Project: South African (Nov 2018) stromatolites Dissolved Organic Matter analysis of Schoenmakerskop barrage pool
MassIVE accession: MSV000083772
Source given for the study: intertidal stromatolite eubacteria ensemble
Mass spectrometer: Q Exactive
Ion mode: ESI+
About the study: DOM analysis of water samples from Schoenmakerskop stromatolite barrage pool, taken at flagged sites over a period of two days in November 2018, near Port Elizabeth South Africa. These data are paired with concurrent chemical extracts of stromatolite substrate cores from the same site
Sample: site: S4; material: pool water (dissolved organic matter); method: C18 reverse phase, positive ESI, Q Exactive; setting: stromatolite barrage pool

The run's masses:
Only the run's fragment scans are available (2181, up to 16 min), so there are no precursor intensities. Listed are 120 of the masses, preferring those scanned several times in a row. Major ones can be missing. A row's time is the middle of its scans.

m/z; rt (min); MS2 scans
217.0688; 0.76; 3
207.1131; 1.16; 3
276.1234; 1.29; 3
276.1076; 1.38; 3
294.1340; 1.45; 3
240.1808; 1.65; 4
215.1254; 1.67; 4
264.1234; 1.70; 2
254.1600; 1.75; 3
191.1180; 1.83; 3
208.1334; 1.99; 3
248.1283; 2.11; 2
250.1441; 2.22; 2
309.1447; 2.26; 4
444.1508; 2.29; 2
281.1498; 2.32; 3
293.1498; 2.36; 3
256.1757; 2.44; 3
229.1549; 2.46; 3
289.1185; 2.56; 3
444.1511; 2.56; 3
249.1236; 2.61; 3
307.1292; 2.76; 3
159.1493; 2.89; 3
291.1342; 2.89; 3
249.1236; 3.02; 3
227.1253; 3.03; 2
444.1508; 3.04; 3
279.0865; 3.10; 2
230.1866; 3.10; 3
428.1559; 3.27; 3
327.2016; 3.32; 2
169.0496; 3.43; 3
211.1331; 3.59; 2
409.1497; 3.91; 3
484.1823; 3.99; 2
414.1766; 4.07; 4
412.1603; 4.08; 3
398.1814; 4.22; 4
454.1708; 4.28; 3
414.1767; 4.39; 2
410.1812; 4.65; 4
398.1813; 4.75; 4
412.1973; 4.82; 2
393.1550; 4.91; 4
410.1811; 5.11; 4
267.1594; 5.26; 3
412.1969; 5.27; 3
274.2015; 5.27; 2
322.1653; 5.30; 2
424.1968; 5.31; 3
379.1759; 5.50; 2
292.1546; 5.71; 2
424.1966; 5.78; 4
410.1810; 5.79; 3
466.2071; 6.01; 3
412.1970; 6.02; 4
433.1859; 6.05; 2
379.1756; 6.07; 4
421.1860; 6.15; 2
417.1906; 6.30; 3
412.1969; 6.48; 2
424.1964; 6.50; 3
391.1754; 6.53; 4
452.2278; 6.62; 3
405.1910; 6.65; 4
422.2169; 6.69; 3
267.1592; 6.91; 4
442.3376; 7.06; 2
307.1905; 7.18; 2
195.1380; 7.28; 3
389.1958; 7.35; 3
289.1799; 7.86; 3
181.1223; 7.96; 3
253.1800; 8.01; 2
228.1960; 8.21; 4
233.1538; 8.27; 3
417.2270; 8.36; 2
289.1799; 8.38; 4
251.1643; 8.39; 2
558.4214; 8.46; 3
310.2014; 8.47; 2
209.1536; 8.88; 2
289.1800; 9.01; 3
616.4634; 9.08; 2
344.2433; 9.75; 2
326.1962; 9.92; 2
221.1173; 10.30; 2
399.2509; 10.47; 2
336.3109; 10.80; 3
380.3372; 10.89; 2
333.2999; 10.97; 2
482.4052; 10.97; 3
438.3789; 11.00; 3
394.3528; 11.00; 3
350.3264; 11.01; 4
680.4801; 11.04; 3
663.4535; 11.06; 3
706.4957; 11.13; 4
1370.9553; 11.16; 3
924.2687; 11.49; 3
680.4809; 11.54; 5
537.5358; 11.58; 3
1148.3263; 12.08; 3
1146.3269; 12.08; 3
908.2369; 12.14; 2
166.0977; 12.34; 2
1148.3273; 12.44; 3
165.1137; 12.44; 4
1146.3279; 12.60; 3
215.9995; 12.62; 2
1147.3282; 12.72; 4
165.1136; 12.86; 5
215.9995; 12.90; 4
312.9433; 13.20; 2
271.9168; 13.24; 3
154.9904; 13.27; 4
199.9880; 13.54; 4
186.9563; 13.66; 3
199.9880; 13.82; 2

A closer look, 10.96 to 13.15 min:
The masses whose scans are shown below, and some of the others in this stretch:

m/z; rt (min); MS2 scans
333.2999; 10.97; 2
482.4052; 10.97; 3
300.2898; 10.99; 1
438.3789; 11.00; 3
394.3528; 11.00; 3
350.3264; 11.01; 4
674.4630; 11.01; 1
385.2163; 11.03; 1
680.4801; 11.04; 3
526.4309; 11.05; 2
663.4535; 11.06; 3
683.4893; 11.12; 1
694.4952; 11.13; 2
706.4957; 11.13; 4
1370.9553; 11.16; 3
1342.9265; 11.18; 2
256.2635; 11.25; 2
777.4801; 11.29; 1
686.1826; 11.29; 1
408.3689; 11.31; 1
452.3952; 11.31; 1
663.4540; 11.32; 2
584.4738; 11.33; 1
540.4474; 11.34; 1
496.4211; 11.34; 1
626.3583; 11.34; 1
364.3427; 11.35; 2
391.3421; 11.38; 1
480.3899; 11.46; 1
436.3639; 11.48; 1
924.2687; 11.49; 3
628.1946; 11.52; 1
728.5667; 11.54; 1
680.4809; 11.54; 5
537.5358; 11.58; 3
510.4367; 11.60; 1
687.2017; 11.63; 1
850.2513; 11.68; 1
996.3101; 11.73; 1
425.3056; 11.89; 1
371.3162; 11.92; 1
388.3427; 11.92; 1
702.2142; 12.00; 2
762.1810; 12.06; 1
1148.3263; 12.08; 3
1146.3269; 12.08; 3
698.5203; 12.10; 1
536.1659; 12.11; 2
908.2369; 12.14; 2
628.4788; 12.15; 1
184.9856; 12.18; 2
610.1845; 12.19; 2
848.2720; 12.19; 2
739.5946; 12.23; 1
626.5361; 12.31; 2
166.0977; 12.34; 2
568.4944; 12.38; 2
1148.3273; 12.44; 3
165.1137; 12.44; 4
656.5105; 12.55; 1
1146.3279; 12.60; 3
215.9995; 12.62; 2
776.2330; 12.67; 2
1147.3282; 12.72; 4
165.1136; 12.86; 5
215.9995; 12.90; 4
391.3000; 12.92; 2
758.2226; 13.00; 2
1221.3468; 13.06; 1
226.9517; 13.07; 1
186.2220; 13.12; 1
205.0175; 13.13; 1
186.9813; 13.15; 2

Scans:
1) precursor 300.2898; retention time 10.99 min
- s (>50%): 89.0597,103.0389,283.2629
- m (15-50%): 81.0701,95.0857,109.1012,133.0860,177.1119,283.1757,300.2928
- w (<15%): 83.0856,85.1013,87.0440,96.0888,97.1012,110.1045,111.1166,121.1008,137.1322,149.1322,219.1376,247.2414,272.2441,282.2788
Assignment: Ion formula C18H38NO2+; adduct and structure open. May be an in-source fragment.
Peak assignments:
81.0701 = C6H9+
83.0856 = C6H11+
85.1013 = C6H13+
87.0440 = C4H7O2+
95.0857 = C7H11+
97.1012 = C7H13+
109.1012 = C8H13+
111.1166 = C8H15+
137.1322 = C10H17+
149.1322 = C11H17+
247.2414 = C18H31+
282.2788 = C18H36NO+
283.2629 = C18H35O2+
300.2928 = precursor

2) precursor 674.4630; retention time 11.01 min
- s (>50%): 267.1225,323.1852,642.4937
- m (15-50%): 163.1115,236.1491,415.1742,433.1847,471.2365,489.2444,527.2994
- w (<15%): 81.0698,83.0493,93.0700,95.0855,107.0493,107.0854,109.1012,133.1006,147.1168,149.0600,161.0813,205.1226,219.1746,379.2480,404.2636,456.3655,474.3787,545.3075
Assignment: Ion formula C39H64NO8+; adduct and structure open. Class: Benzene and substituted derivatives.
Peak assignments:
81.0698 = C6H9+
83.0493 = C5H7O+
93.0700 = C7H9+
95.0855 = C7H11+
107.0493 = C7H7O+
107.0854 = C8H11+
109.1012 = C8H13+
147.1168 = C11H15+
149.0600 = C9H9O2+
161.0813 = C7H13O4+
163.1115 = C11H15O+
205.1226 = C13H17O2+
219.1746 = C15H23O+
236.1491 = C10H22NO5+
267.1225 = C14H19O5+
323.1852 = C18H27O5+
379.2480 = C22H35O5+
404.2636 = C20H38NO7+
433.1847 = C23H29O8+
474.3787 = C26H52NO6+

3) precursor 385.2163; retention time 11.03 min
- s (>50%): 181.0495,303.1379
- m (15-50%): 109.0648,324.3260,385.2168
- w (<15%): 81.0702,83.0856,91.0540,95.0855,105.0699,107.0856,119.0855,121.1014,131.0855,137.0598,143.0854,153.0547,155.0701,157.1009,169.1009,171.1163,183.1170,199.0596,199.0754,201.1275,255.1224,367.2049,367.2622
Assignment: Fragments with one fitting formula: 157.1009 C12H13+, 153.0547 C8H9O3+, 131.0855 C10H11+, 109.0648 C7H9O+, 105.0699 C8H9+, 91.0540 C7H7+, 83.0856 C6H11+, 81.0702 C6H9+. Formula: undetermined. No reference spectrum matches.

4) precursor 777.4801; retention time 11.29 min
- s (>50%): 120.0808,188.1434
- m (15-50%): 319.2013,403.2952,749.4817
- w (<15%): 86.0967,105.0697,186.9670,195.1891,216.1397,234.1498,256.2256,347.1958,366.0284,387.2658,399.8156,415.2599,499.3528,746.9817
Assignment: Likely formula C44H64N4O8 ([M+H]+, ion C44H65N4O8+). Class: Peptidomimetics.
Peak assignments:
86.0967 = C5H12N+
105.0697 = C8H9+
120.0808 = C8H10N+
188.1434 = C13H18N+
234.1498 = C14H20NO2+
319.2013 = C18H27N2O3+
347.1958 = C19H27N2O4+
387.2658 = C26H33N3+•
403.2952 = C24H39N2O3+
415.2599 = C24H35N2O4+
499.3528 = C30H47N2O4+

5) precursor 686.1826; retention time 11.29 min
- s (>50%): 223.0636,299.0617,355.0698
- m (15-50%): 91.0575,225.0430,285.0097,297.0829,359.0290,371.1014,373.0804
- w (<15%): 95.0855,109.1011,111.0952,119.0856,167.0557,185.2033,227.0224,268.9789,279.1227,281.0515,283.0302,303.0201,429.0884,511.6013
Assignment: Likely siloxane background ion.

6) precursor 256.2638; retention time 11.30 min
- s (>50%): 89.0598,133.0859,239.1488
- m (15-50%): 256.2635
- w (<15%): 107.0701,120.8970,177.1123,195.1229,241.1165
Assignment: Ion formula C16H34NO+; adduct and structure open. This scan alone may not settle the call. Much of the strong signal is not assigned to this ion.

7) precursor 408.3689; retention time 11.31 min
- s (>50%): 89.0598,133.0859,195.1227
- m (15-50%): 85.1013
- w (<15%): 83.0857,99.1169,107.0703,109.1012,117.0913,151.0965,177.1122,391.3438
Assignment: Tentatively 2-[2-[2-(2-tetradecoxyethoxy)ethoxy]ethoxy]ethanol, CCCCCCCCCCCCCCOCCOCCOCCOCCO or a related isomer (C22H46O5, [M+NH4]+). Class: Organooxygen compounds.
Peak assignments:
85.1013 = C6H13+
107.0703 = C4H11O3+
117.0913 = C6H13O2+
151.0965 = C6H15O4+
195.1227 = C8H19O5+

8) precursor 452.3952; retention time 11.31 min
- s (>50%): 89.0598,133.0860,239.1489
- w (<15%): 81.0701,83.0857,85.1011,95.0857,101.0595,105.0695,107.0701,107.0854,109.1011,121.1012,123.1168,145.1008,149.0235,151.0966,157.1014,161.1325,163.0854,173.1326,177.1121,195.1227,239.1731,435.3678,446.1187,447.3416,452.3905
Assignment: [M+NH4]+ of C24H50O6; probably CCCCCCCCCCCCCCOCCOCCOCCOCCOCCO or a near isomer. Class: Organooxygen compounds.
Peak assignments:
81.0701 = C6H9+
85.1011 = C6H13+
95.0857 = C7H11+
105.0695 = C8H9+
109.1011 = C8H13+
151.0966 = C6H15O4+
173.1326 = C13H17+
195.1227 = C8H19O5+
239.1489 = C10H23O6+
435.3678 = C24H51O6+
452.3905 = precursor

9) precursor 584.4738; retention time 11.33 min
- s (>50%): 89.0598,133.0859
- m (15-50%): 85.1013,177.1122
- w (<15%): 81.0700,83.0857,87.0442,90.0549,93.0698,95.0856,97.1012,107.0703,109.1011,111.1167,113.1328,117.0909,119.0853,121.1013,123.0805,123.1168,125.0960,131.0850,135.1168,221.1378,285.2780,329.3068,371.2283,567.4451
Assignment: Ion formula C30H66NO9+; adduct and structure open. Class: Organooxygen compounds.
Peak assignments:
81.0700 = C6H9+
83.0857 = C6H11+
85.1013 = C6H13+
89.0598 = C4H9O2+
95.0856 = C7H11+
97.1012 = C7H13+
117.0909 = C6H13O2+
177.1122 = C8H17O4+
285.2780 = C18H37O2+
371.2283 = C16H35O9+
567.4451 = C30H63O9+

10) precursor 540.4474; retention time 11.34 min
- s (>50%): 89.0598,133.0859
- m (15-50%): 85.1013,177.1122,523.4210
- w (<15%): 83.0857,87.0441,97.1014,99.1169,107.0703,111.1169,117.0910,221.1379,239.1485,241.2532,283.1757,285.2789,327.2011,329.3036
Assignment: Tentatively CCCCCCCCCCCCCCOCCOCCOCCOCCOCCOCCOCCO or a related isomer (C28H58O8, [M+NH4]+). Class: Organooxygen compounds.
Peak assignments:
83.0857 = C6H11+
85.1013 = C6H13+
87.0441 = C4H7O2+
97.1014 = C7H13+
117.0910 = C6H13O2+
285.2789 = C18H37O2+
327.2011 = C14H31O8+
523.4210 = C28H59O8+

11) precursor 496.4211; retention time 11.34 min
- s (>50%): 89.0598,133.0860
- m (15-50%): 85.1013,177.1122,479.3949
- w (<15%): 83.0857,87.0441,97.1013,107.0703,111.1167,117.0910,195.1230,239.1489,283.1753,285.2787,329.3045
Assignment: Tentatively 3,6,9,12,15,18-Hexaoxadotriacontan-1-ol, CCCCCCCCCCCCCCOCCOCCOCCOCCOCCOCCO or a related isomer (C26H54O7, [M+NH4]+). Class: Organooxygen compounds.
Peak assignments:
85.1013 = C6H13+
97.1013 = C7H13+
283.1753 = C12H27O7+
479.3949 = C26H55O7+

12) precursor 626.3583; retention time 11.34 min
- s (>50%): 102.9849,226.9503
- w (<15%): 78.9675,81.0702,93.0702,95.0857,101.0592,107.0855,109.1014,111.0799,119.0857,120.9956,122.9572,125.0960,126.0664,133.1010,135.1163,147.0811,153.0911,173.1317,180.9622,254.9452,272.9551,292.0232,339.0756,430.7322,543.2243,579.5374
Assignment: Fragments with one fitting formula: 126.0664 C5H8N3O+, 107.0855 C8H11+, 95.0857 C7H11+. Formula: undetermined. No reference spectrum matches.

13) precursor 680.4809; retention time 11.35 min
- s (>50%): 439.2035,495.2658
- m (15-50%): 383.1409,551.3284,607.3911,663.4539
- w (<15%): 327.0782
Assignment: Likely Tris(2,4-di-tert-butylphenyl)phosphate, CC(C)(C)c1ccc(OP(=O)(Oc2ccc(C(C)(C)C)cc2C(C)(C)C)Oc2ccc(C(C)(C)C)cc2C(C)(C)C)c(C(C)(C)C)c1 (C42H63O4P, [M+NH4]+). Class: Organic phosphoric acids and derivatives.
Peak assignments:
327.0782 = C18H16O4P+
383.1409 = C22H24O4P+
439.2035 = C26H32O4P+
495.2658 = C30H40O4P+
551.3284 = C34H48O4P+
607.3911 = C38H56O4P+
663.4539 = C42H64O4P+
Chance of each structure for C42H63O4P [M+NH4]+:
0.84 Tris(2,4-di-tert-butylphenyl)phosphate, CC(C)(C)c1ccc(OP(=O)(Oc2ccc(C(C)(C)C)cc2C(C)(C)C)Oc2ccc(C(C)(C)C)cc2C(C)(C)C)c(C(C)(C)C)c1
0.16 none of these

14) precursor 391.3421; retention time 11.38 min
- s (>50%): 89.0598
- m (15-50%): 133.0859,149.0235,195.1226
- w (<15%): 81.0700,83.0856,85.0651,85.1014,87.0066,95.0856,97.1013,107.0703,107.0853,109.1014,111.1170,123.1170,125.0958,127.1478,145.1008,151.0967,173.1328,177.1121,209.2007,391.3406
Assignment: Appears at about the same time as scan 7, and together they fit one molecule, C22H46O5, as [M+NH4]+ there and [M+H]+ here. Tentatively 2-[2-[2-(2-tetradecoxyethoxy)ethoxy]ethoxy]ethanol, CCCCCCCCCCCCCCOCCOCCOCCOCCO or a related isomer (C22H46O5, [M+H]+). Class: Organooxygen compounds.
Peak assignments:
81.0700 = C6H9+
83.0856 = C6H11+
85.1014 = C6H13+
95.0856 = C7H11+
97.1013 = C7H13+
107.0703 = C4H11O3+
109.1014 = C8H13+
151.0967 = C6H15O4+
195.1226 = C8H19O5+
391.3406 = precursor

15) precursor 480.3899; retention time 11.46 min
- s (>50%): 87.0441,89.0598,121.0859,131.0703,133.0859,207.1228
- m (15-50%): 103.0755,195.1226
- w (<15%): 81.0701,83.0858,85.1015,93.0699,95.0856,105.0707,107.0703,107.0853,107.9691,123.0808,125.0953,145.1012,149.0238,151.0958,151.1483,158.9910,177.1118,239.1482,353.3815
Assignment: Likely formula C25H50O7 ([M+NH4]+, ion C25H54NO7+).
Peak assignments:
81.0701 = C6H9+
83.0858 = C6H11+
87.0441 = C4H7O2+
93.0699 = C7H9+
95.0856 = C7H11+
103.0755 = C5H11O2+
107.0703 = C4H11O3+
131.0703 = C6H11O3+
195.1226 = C8H19O5+
207.1228 = C9H19O5+

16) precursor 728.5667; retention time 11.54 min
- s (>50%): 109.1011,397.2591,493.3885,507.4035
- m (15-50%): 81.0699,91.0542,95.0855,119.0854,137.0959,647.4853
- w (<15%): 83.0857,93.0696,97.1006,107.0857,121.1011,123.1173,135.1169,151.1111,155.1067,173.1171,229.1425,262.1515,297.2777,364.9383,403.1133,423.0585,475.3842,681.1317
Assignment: Likely formula C41H74O9 ([M+NH4]+, ion C41H78NO9+). Class: Glycerolipids.
Peak assignments:
81.0699 = C6H9+
83.0857 = C6H11+
91.0542 = C7H7+
93.0696 = C7H9+
95.0855 = C7H11+
97.1006 = C7H13+
107.0857 = C8H11+
109.1011 = C8H13+
119.0854 = C9H11+
123.1173 = C9H15+
135.1169 = C10H15+
137.0959 = C9H13O+
151.1111 = C10H15O+
155.1067 = C9H15O2+
173.1171 = C9H17O3+
229.1425 = C12H21O4+
397.2591 = C22H37O6+
493.3885 = C30H53O5+
507.4035 = C31H55O5+

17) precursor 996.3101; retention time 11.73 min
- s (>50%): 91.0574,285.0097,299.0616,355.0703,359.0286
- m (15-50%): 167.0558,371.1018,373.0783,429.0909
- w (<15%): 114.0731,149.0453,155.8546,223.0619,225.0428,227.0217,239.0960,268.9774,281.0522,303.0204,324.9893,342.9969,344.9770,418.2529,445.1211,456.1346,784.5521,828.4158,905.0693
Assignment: Likely siloxane background ion.

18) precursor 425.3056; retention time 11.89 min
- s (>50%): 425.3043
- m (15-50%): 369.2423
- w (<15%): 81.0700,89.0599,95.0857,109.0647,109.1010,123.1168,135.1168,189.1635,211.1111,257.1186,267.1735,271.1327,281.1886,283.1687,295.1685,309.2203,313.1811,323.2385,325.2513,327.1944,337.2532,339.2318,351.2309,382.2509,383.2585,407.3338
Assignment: Ion formula C28H41O3+; adduct and structure open.
Peak assignments:
81.0700 = C6H9+
95.0857 = C7H11+
109.0647 = C7H9O+
109.1010 = C8H13+
123.1168 = C9H15+
135.1168 = C10H15+
189.1635 = C14H21+
211.1111 = C15H15O+
267.1735 = C19H23O+
271.1327 = C17H19O3+
283.1687 = C19H23O2+
295.1685 = C20H23O2+
309.2203 = C22H29O+
327.1944 = C21H27O3+
337.2532 = C24H33O+
339.2318 = C23H31O2+
351.2309 = C24H31O2+
369.2423 = C24H33O3+
382.2509 = C25H34O3+•
383.2585 = C25H35O3+
425.3043 = precursor

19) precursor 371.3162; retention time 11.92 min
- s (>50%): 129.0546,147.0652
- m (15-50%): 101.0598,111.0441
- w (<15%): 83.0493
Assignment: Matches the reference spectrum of Di(2-ethylhexyl) adipate. Formula C22H42O4, ion [M+H]+, structure CCCCC(CC)COC(=O)CCCCC(=O)OCC(CC)CCCC. Compound class: Lipids and lipid-like molecules / Fatty Acyls.
Peak assignments:
101.0598 = C5H9O2+
111.0441 = C6H7O2+
129.0546 = C6H9O3+
147.0652 = C6H11O4+

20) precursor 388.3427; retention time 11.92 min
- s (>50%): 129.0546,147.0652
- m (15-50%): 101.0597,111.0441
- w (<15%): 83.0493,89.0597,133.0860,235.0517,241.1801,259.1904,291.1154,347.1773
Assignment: Appears at about the same time as scan 19, and together they fit one molecule, C22H42O4, as [M+H]+ there and [M+NH4]+ here. C22H42O4, seen as [M+NH4]+; assigned to Di(2-ethylhexyl) adipate, CCCCC(CC)COC(=O)CCCCC(=O)OCC(CC)CCCC. Class: Fatty Acyls.
Peak assignments:
101.0597 = C5H9O2+
111.0441 = C6H7O2+
129.0546 = C6H9O3+
147.0652 = C6H11O4+
259.1904 = C14H27O4+ from *OC(=O)CCCCC(=O)OCC(CC)CCCC
Chance of each structure for C22H42O4 [M+NH4]+:
0.91 Di(2-ethylhexyl) adipate, CCCCC(CC)COC(=O)CCCCC(=O)OCC(CC)CCCC
0.09 none of these

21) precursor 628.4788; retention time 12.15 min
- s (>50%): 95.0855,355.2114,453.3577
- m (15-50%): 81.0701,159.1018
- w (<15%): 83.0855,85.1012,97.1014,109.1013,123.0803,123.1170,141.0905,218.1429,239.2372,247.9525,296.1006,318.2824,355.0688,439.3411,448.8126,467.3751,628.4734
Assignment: Ion formula probably C35H66NO8+.
Peak assignments:
81.0701 = C6H9+
85.1012 = C6H13+
95.0855 = C7H11+
109.1013 = C8H13+
141.0905 = C8H13O2+
159.1018 = C8H15O3+
355.2114 = C19H31O6+
439.3411 = C26H47O5+
453.3577 = C27H49O5+
628.4734 = precursor

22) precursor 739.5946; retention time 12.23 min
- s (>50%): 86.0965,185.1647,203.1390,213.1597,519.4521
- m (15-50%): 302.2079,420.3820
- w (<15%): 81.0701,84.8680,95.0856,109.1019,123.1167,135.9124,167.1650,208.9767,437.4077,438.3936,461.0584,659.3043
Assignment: Fragments with one fitting formula: 123.1167 C9H15+, 95.0856 C7H11+, 86.0965 C5H12N+. Ranked ion formulas (unconfirmed): C41H79N4O7+, score 0.14. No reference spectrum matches.

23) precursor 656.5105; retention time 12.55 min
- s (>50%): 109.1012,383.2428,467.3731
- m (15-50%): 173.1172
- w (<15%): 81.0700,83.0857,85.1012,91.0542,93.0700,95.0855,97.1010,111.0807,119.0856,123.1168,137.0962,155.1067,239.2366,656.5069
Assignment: Ion formula C37H70NO8+; adduct and structure open. Class: Glycerolipids.
Peak assignments:
81.0700 = C6H9+
83.0857 = C6H11+
85.1012 = C6H13+
91.0542 = C7H7+
95.0855 = C7H11+
109.1012 = C8H13+
119.0856 = C9H11+
137.0962 = C9H13O+
155.1067 = C9H15O2+
173.1172 = C9H17O3+
383.2428 = C21H35O6+
467.3731 = C28H51O5+
656.5069 = precursor

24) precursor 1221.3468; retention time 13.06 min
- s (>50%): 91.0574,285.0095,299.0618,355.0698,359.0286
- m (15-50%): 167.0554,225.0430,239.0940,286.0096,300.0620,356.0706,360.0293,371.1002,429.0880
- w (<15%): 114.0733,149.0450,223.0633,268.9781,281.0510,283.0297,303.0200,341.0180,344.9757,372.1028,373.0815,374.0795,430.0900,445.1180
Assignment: Likely siloxane background ion.

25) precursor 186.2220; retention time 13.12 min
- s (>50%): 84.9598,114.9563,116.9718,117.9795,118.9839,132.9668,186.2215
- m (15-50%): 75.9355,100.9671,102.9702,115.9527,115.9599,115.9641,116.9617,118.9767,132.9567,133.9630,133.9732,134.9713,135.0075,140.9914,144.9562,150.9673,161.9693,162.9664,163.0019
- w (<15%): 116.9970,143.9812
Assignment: Likely inorganic or metal-containing ion. This scan alone may not settle the call.

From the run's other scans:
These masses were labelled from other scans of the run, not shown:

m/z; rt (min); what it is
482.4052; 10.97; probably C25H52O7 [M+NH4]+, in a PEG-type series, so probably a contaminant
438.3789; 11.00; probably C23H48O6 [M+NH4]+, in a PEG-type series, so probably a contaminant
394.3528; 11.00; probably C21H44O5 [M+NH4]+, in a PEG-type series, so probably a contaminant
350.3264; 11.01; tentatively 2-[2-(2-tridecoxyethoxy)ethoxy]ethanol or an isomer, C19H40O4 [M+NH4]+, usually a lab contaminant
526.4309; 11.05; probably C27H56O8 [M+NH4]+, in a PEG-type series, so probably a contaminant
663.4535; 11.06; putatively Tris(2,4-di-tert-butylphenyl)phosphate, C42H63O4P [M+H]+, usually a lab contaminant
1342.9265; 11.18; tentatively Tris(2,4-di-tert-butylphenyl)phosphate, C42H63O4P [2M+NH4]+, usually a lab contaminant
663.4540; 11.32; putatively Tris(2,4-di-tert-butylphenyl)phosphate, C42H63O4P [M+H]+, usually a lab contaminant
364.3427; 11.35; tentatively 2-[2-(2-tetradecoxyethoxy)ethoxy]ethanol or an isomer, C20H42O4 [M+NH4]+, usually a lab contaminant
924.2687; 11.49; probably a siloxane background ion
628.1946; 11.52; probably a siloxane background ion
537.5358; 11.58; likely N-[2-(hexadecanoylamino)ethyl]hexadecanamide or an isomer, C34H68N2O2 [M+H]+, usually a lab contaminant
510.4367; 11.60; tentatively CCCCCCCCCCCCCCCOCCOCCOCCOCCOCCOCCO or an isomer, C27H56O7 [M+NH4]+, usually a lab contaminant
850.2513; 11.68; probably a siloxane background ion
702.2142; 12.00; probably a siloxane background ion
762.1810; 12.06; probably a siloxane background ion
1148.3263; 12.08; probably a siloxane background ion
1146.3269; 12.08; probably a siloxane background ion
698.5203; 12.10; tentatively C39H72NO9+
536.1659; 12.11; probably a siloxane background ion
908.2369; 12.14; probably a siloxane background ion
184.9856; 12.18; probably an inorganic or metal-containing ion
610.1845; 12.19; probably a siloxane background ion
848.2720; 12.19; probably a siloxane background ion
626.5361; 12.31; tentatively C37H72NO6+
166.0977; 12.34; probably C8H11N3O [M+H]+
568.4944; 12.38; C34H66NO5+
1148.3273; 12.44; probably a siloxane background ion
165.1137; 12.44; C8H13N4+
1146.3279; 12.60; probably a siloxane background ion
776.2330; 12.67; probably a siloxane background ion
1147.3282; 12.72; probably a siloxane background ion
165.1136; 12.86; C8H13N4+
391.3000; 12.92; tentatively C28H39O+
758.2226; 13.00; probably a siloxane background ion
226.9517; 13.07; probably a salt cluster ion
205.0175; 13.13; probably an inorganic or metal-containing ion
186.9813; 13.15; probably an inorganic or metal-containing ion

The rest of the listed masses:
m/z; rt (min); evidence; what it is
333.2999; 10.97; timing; probably [M+H]+ of the molecule that gives 350.3264 (tentatively 2-[2-(2-tridecoxyethoxy)ethoxy]ethanol or an isomer), usually a lab contaminant
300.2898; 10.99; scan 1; C18H38NO2+
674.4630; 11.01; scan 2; C39H64NO8+
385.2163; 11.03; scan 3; unlabelled
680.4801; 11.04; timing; probably [M+NH4]+ of the molecule that gives 663.4535 (putatively Tris(2,4-di-tert-butylphenyl)phosphate), usually a lab contaminant
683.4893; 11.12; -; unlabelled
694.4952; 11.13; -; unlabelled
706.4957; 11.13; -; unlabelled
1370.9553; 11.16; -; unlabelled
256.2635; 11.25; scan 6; probably C16H34NO+ (the spectrum may be mixed)
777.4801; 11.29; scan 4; probably C44H64N4O8 [M+H]+
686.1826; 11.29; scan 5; probably a siloxane background ion
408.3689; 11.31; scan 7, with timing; probably [M+NH4]+ of the molecule that gives 391.3421 (C22H46O5), usually a lab contaminant
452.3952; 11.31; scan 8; likely CCCCCCCCCCCCCCOCCOCCOCCOCCOCCO or an isomer, C24H50O6 [M+NH4]+, usually a lab contaminant
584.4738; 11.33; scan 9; C30H66NO9+, in a PEG-type series, so probably a contaminant
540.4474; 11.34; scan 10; tentatively CCCCCCCCCCCCCCOCCOCCOCCOCCOCCOCCOCCO or an isomer, C28H58O8 [M+NH4]+, usually a lab contaminant
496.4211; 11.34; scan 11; tentatively 3,6,9,12,15,18-Hexaoxadotriacontan-1-ol or an isomer, C26H54O7 [M+NH4]+, usually a lab contaminant
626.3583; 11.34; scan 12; unlabelled
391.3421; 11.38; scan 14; tentatively 2-[2-[2-(2-tetradecoxyethoxy)ethoxy]ethoxy]ethanol or an isomer, C22H46O5 [M+H]+, usually a lab contaminant
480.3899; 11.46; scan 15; probably C25H50O7 [M+NH4]+
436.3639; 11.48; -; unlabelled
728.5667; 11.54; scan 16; probably C41H74O9 [M+NH4]+
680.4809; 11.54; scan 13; likely Tris(2,4-di-tert-butylphenyl)phosphate, C42H63O4P [M+NH4]+, usually a lab contaminant
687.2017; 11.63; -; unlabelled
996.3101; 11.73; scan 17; probably a siloxane background ion
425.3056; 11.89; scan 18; C28H41O3+
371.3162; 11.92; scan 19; putatively Di(2-ethylhexyl) adipate, C22H42O4 [M+H]+, usually a lab contaminant
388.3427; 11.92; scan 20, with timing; probably [M+NH4]+ of the molecule that gives 371.3162 (putatively Di(2-ethylhexyl) adipate), usually a lab contaminant
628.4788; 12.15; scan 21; tentatively C35H66NO8+
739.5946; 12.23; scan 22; unlabelled
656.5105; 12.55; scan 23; C37H70NO8+
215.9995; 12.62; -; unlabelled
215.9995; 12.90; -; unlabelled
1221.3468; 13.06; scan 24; probably a siloxane background ion
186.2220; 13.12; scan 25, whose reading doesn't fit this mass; unlabelled

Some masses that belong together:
- At 11.01 min, 2 masses probably come from one molecule, tentatively 2-[2-(2-tridecoxyethoxy)ethoxy]ethanol or an isomer (C19H40O4), usually a lab contaminant: 350.3264 [M+NH4]+ and 333.2999 [M+H]+.
- At 11.06 min, 2 masses probably come from one molecule, putatively Tris(2,4-di-tert-butylphenyl)phosphate (C42H63O4P), usually a lab contaminant: 663.4535 [M+H]+ and 680.4801 [M+NH4]+.
- At 11.38 min, 2 masses probably come from one molecule, tentatively 2-[2-[2-(2-tetradecoxyethoxy)ethoxy]ethoxy]ethanol or an isomer (C22H46O5), usually a lab contaminant: 391.3421 [M+H]+ and 408.3689 [M+NH4]+.
- At 11.92 min, 2 masses probably come from one molecule, putatively Di(2-ethylhexyl) adipate (C22H42O4), usually a lab contaminant: 371.3162 [M+H]+ and 388.3427 [M+NH4]+.